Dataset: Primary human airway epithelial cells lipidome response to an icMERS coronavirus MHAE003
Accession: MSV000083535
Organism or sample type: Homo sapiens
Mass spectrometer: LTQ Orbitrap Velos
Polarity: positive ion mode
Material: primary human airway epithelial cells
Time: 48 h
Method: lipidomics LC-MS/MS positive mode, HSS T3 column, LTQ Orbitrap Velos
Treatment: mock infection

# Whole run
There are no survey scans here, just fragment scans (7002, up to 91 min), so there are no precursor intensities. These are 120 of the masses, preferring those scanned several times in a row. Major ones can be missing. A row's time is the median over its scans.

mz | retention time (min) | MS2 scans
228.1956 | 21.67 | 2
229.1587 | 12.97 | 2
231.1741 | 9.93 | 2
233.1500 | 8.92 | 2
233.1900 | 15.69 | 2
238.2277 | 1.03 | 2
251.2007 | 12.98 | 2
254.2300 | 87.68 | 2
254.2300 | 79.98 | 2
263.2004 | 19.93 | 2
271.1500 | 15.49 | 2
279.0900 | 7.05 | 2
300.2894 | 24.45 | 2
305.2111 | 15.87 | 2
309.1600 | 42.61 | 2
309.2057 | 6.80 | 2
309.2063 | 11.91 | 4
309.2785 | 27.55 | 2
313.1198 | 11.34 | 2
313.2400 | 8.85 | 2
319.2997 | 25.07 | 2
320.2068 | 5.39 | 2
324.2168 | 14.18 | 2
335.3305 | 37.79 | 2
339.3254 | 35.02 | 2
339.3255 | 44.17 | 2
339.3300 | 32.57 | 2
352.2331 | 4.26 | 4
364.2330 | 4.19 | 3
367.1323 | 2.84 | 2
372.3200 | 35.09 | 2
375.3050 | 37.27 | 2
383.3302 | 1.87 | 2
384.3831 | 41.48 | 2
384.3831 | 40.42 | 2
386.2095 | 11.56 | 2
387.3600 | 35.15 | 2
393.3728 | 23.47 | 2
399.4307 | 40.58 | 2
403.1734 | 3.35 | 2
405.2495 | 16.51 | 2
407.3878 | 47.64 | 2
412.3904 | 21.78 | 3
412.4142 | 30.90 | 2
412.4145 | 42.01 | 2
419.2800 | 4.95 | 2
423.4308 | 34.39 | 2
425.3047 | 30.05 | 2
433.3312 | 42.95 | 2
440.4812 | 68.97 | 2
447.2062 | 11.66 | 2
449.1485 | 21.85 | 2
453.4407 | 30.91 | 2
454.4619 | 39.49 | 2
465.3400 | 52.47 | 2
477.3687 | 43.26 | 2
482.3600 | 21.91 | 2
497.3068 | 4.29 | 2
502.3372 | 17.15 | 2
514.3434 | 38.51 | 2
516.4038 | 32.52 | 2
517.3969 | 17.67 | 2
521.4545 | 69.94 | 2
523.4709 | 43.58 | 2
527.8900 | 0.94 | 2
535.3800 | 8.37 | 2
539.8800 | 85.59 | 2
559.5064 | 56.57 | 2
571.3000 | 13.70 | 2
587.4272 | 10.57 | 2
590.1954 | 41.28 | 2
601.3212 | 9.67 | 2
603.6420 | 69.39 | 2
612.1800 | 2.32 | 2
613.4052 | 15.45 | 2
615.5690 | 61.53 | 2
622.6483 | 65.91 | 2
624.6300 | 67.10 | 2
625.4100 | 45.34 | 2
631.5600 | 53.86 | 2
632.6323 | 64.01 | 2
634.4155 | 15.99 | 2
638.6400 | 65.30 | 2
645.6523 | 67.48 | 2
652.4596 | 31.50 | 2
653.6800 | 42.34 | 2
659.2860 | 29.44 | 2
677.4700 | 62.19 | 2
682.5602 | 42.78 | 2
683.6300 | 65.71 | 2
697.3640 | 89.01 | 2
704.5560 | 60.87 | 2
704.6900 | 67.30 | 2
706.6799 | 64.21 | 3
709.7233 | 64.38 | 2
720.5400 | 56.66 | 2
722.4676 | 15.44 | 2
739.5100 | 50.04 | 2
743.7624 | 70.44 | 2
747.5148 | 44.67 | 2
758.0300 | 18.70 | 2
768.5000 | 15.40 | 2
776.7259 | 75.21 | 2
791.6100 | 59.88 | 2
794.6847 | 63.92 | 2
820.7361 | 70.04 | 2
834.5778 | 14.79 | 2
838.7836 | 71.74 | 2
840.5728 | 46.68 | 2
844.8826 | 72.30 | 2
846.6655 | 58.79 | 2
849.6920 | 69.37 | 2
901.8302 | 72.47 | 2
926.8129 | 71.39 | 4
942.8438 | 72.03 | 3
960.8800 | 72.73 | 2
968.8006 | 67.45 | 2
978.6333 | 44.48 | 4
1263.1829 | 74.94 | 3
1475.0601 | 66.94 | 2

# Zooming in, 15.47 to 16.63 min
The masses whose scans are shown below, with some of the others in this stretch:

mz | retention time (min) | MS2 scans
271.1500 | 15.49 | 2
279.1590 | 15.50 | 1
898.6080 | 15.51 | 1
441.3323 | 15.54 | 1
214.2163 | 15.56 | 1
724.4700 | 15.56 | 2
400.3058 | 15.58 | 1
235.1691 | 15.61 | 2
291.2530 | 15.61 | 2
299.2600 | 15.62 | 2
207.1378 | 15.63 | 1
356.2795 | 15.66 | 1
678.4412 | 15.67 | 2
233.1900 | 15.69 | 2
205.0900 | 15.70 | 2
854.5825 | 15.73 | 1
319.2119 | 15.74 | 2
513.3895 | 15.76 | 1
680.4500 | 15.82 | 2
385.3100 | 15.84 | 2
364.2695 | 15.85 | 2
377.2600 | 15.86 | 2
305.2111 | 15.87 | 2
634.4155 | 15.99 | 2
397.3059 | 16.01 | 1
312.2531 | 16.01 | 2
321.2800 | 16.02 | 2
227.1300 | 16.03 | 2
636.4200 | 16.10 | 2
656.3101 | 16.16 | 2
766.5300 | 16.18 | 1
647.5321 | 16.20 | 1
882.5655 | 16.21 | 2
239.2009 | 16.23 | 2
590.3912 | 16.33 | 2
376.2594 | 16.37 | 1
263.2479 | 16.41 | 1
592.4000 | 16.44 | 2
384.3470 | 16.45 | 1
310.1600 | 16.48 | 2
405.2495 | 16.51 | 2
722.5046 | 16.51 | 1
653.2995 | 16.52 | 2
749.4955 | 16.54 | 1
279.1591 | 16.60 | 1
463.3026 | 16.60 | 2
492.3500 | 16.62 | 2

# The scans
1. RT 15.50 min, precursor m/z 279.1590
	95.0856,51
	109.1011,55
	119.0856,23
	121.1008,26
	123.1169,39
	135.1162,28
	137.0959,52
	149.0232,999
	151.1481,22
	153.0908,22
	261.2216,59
C16H23O4+; most likely C16H22O4 as [M+H]+. No structure assigned.
Peaks: 149.0232 C8H5O3+; 137.0959 C9H13O+; 109.1011 C8H13+; 95.0856 C7H11+

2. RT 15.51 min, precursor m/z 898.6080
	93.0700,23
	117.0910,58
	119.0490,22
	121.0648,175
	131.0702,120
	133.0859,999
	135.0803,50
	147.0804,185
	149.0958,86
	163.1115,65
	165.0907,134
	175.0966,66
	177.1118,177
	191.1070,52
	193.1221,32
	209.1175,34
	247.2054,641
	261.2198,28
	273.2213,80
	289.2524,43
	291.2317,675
[M+NH4]+ of C45H84O16; a weak lead is CCCCCCCCCc1ccc(OCCOCCOCCOCCOCCOCCOCCOCCOCCOCCOCCOCCOCCOCCOCCO)cc1 or something close to it.
Peaks: 291.2317 C19H31O2+; 289.2524 C20H33O+; 273.2213 C19H29O+; 247.2054 C17H27O+; 191.1070 C12H15O2+; 177.1118 C8H17O4+; 175.0966 C8H15O4+; 165.0907 C10H13O2+; 163.1115 C11H15O+; 149.0958 C10H13O+; 147.0804 C10H11O+; 135.0803 C9H11O+; 133.0859 C6H13O3+; 131.0702 C6H11O3+; 121.0648 C8H9O+; 117.0910 C6H13O2+
Ranked candidates for C45H84O16 [M+NH4]+: CCCCCCCCCc1ccc(OCCOCCOCCOCCOCCOCCOCCOCCOCCOCCOCCOCCOCCOCCOCCO)cc1, p=25%; CCCCCC(C)(CC)c1ccc(OCCOCCOCCOCCOCCOCCOCCOCCOCCOCCOCCOCCOCCOCCOCCO)cc1, p=4%; not listed, p=71%

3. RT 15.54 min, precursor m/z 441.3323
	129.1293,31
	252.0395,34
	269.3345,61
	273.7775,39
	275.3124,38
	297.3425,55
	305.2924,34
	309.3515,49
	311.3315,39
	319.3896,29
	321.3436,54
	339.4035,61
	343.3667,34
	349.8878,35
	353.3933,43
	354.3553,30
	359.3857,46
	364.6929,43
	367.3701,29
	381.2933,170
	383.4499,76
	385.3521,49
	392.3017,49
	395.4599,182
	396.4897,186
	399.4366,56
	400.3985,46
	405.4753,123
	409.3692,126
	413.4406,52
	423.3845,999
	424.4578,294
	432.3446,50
Ion formula probably C24H45N2O5+. This ion alone may not settle the call. Some main peaks are unassigned, so the spectrum may be mixed.

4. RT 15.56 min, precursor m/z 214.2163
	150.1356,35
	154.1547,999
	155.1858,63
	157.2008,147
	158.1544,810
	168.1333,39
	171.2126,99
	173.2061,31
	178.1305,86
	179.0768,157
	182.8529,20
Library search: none. Formula: undetermined. Mass differences fit C4H8 to 158.1544. Low-mass fragments fit 158.1544 C9H20NO+.

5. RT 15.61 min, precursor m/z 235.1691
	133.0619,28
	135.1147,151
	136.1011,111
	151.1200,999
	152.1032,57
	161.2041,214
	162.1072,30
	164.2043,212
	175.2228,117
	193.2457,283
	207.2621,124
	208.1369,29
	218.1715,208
Ion formula C15H23O2+; adduct and structure open. This scan alone may not settle the call. Some main peaks are unassigned, so the spectrum may be mixed.

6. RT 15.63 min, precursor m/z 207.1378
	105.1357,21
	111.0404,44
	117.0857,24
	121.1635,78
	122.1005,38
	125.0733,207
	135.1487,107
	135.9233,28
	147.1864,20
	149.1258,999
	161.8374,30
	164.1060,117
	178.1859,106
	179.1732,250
Ion formula probably C13H19O2+. This scan alone may not settle the call. Some main peaks are unassigned, so the spectrum may be mixed.

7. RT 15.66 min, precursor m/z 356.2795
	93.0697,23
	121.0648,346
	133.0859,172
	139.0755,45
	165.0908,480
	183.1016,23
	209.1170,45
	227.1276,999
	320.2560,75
[M+NH4]+ of C20H34O4; best candidate, uncertain: CC(C)(C)CC(C)(C)c1ccc(OCCOCCOCCO)cc1. Likely class: Benzene and substituted derivatives.
Peaks: 227.1276 C12H19O4+; 165.0908 C10H13O2+; 139.0755 C8H11O2+; 121.0648 C8H9O+
Ranked candidates for C20H34O4 [M+NH4]+: CC(C)(C)CC(C)(C)c1ccc(OCCOCCOCCO)cc1, p=65%; CCCCCC(C)(C)c1ccc(OCCOCCOCCO)cc1, p=6%; not listed, p=29%

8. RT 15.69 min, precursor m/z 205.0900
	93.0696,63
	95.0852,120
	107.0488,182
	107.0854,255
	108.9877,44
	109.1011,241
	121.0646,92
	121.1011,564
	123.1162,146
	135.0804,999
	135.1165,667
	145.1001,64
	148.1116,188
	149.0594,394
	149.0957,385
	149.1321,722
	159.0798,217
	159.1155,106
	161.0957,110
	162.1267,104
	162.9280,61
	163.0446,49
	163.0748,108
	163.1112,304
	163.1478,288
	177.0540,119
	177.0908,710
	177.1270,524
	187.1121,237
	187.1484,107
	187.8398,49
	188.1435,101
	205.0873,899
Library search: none. Formula: undetermined. Low-mass fragments fit 123.1162 C9H15+, 109.1011 C8H13+, 95.0852 C7H11+.

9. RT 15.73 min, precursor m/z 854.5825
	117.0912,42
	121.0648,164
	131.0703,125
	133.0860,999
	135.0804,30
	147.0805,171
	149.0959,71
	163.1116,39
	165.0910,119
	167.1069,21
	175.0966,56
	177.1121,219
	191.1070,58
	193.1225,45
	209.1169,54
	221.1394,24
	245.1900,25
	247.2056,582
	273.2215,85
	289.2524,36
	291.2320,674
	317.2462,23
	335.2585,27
[M+NH4]+ of C43H80O15; a weak lead is CCCCCCCCCc1ccc(OCCOCCOCCOCCOCCOCCOCCOCCOCCOCCOCCOCCOCCOCCO)cc1 or something close to it. Likely class: Phenol ethers.
Peaks: 291.2320 C19H31O2+; 273.2215 C19H29O+; 247.2056 C17H27O+; 209.1169 C12H17O3+; 193.1225 C12H17O2+; 191.1070 C12H15O2+; 177.1121 C8H17O4+; 175.0966 C8H15O4+; 165.0910 C10H13O2+; 149.0959 C10H13O+; 147.0805 C10H11O+; 133.0860 C6H13O3+; 131.0703 C6H11O3+; 121.0648 C8H9O+; 117.0912 C6H13O2+
Ranked candidates for C43H80O15 [M+NH4]+: CCCCCCCCCc1ccc(OCCOCCOCCOCCOCCOCCOCCOCCOCCOCCOCCOCCOCCOCCO)cc1, p=23%; CCC(C)CCC(CC)c1ccc(OCCOCCOCCOCCOCCOCCOCCOCCOCCOCCOCCOCCOCCOCCO)cc1, p=4%; CCCCCCC(C)(C)c1ccc(OCCOCCOCCOCCOCCOCCOCCOCCOCCOCCOCCOCCOCCOCCO)cc1, p=3%; not listed, p=70%

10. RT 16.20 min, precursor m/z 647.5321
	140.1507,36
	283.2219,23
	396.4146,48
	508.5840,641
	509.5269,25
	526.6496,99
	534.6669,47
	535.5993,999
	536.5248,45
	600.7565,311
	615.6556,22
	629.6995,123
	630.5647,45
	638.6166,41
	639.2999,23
Likely inorganic or metal-containing ion.

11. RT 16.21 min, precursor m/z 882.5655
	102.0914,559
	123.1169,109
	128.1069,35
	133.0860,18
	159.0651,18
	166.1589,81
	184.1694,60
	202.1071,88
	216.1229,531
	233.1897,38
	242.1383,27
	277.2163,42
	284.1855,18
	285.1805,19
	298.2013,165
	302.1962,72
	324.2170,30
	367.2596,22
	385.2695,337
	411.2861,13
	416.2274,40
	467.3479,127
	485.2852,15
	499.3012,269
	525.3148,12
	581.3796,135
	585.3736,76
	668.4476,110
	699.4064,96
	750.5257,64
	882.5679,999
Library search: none. Formula: undetermined. Mass differences fit C5H8O4 to 750.5257. Low-mass fragments fit 166.1589 C11H20N+, 123.1169 C9H15+.

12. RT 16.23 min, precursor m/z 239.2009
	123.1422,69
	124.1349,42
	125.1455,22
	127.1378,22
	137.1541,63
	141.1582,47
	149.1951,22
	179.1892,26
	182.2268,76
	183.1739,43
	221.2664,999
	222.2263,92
Ion formula probably C15H27O2+. This scan alone may not settle the call. Some main peaks are unassigned, so the spectrum may be mixed.

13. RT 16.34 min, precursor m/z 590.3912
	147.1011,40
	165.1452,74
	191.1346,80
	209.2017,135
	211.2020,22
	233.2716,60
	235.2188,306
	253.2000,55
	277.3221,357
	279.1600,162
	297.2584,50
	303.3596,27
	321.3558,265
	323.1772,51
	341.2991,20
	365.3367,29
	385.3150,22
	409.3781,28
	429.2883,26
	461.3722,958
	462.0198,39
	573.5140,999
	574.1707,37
Ion formula C30H56NO10+; adduct and structure open. This scan alone may not settle the call. Some main peaks are unassigned, so the spectrum may be mixed.

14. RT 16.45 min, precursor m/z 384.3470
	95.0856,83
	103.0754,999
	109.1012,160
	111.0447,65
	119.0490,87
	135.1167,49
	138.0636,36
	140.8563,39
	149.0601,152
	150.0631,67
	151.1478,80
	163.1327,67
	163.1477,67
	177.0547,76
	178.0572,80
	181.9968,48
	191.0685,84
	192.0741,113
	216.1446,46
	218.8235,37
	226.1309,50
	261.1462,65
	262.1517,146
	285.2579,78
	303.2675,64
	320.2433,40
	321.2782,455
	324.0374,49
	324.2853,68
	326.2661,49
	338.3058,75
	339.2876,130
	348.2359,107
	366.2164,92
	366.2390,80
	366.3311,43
Ion formula probably C23H46NO3+. This scan alone may not settle the call.
Peaks: 339.2876 C21H39O3+ (loss of C2H7N); 338.3058 C21H40NO2+ (loss of C2H6O); 321.2782 C21H37O2+; 303.2675 C21H35O+; 285.2579 C21H33+; 163.1477 C12H19+; 163.1327 C8H19O3+; 151.1478 C11H19+; 135.1167 C10H15+; 119.0490 C8H7O+; 111.0447 C6H7O2+; 109.1012 C8H13+; 103.0754 C5H11O2+; 95.0856 C7H11+

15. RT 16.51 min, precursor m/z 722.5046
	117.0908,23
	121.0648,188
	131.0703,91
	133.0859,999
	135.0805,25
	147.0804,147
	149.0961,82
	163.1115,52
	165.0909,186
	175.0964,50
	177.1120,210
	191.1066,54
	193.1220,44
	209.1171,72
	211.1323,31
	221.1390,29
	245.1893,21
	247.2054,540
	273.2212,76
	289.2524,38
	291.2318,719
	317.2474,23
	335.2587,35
[M+NH4]+ of C37H68O12; a weak lead is CCCCCCCCCc1ccc(OCCOCCOCCOCCOCCOCCOCCOCCOCCOCCOCCO)cc1 or something close to it.
Peaks: 291.2318 C19H31O2+; 273.2212 C19H29O+; 247.2054 C17H27O+; 209.1171 C12H17O3+; 193.1220 C12H17O2+; 191.1066 C12H15O2+; 177.1120 C8H17O4+; 175.0964 C8H15O4+; 165.0909 C10H13O2+; 163.1115 C11H15O+; 149.0961 C10H13O+; 147.0804 C10H11O+; 133.0859 C6H13O3+; 131.0703 C6H11O3+; 121.0648 C8H9O+
Ranked candidates for C37H68O12 [M+NH4]+: CCCCCCCCCc1ccc(OCCOCCOCCOCCOCCOCCOCCOCCOCCOCCOCCO)cc1, p=39%; CCCCCCC(C)(C)c1ccc(OCCOCCOCCOCCOCCOCCOCCOCCOCCOCCOCCO)cc1, p=5%; CCC(C)CCC(CC)c1ccc(OCCOCCOCCOCCOCCOCCOCCOCCOCCOCCOCCO)cc1, p=5%; CCCCCC(C)(CC)c1ccc(OCCOCCOCCOCCOCCOCCOCCOCCOCCOCCOCCO)cc1, p=4%; not listed, p=47%

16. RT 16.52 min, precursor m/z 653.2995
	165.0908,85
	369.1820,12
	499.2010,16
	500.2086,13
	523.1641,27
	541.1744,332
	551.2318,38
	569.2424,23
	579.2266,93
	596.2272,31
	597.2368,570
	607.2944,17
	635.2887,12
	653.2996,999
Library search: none. Ranked ion formulas (unconfirmed): C29H49O16+, score 0.84. If right, neutral C29H48O16, [M+H]+. If C29H49O16+: assigned ions: 597.2368 C25H41O16+, 579.2266 C25H39O15+, 569.2424 C24H41O15+, 551.2318 C24H39O14+, 541.1744 C21H33O16+, 523.1641 C21H31O15+, 165.0908 C10H13O2+. Mass differences fit C4H8 to 597.2368.

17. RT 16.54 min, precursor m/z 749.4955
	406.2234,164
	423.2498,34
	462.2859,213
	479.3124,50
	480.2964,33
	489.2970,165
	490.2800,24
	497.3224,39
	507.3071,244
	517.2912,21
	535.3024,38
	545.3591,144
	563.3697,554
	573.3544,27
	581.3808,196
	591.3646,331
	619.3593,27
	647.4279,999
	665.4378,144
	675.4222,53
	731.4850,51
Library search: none. Ranked ion formulas (unconfirmed): C41H69N2O10+, score 0.13.

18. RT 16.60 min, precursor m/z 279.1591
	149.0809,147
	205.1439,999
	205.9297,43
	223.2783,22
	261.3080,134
Ion formula probably C16H23O4+. This scan alone may not settle the call.

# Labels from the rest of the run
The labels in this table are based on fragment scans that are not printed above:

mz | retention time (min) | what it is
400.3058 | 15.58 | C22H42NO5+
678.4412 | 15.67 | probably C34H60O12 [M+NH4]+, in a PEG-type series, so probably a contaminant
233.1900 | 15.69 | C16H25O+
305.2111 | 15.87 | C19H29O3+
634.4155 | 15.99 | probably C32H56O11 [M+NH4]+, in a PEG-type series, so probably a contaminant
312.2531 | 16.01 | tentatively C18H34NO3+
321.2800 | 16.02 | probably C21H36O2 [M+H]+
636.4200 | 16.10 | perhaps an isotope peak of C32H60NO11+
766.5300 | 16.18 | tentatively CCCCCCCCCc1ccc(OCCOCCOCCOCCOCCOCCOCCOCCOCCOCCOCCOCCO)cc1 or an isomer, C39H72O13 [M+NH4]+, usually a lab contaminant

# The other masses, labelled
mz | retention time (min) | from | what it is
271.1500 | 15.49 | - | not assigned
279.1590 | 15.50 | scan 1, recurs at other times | probably C16H22O4 [M+H]+ (perhaps background, or a peak's tail)
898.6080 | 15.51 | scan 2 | tentatively CCCCCCCCCc1ccc(OCCOCCOCCOCCOCCOCCOCCOCCOCCOCCOCCOCCOCCOCCOCCO)cc1 or an isomer, C45H84O16 [M+NH4]+, usually a lab contaminant
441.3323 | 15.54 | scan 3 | tentatively C24H45N2O5+ (the spectrum may be mixed)
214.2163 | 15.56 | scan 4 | not assigned
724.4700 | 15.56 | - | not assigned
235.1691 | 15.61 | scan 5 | probably C15H23O2+ (the spectrum may be mixed)
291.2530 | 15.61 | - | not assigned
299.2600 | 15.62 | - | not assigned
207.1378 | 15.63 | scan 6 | tentatively C13H19O2+ (the spectrum may be mixed)
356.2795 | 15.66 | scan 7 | tentatively CC(C)(C)CC(C)(C)c1ccc(OCCOCCOCCO)cc1, C20H34O4 [M+NH4]+, usually a lab contaminant
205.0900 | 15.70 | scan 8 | not assigned
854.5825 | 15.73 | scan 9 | tentatively CCCCCCCCCc1ccc(OCCOCCOCCOCCOCCOCCOCCOCCOCCOCCOCCOCCOCCOCCO)cc1 or an isomer, C43H80O15 [M+NH4]+, usually a lab contaminant
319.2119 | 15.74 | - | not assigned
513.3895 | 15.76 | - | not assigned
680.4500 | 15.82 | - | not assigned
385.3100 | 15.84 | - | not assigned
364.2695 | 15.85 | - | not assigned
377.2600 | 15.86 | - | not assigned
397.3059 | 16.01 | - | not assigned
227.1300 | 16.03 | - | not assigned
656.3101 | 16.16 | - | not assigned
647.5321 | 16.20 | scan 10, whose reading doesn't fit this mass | not assigned
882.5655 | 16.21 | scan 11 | not assigned
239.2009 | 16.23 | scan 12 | tentatively C15H27O2+ (the spectrum may be mixed)
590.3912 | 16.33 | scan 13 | probably C30H56NO10+ (the spectrum may be mixed), in a PEG-type series, so probably a contaminant
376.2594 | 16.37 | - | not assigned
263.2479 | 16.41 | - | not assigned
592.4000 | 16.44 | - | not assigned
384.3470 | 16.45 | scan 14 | tentatively C23H46NO3+
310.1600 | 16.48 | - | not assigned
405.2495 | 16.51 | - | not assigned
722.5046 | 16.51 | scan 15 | tentatively CCCCCCCCCc1ccc(OCCOCCOCCOCCOCCOCCOCCOCCOCCOCCOCCO)cc1 or an isomer, C37H68O12 [M+NH4]+, usually a lab contaminant
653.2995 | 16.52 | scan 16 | not assigned
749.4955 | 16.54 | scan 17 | not assigned
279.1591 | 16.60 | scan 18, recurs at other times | tentatively C16H23O4+ (perhaps background, or a peak's tail)
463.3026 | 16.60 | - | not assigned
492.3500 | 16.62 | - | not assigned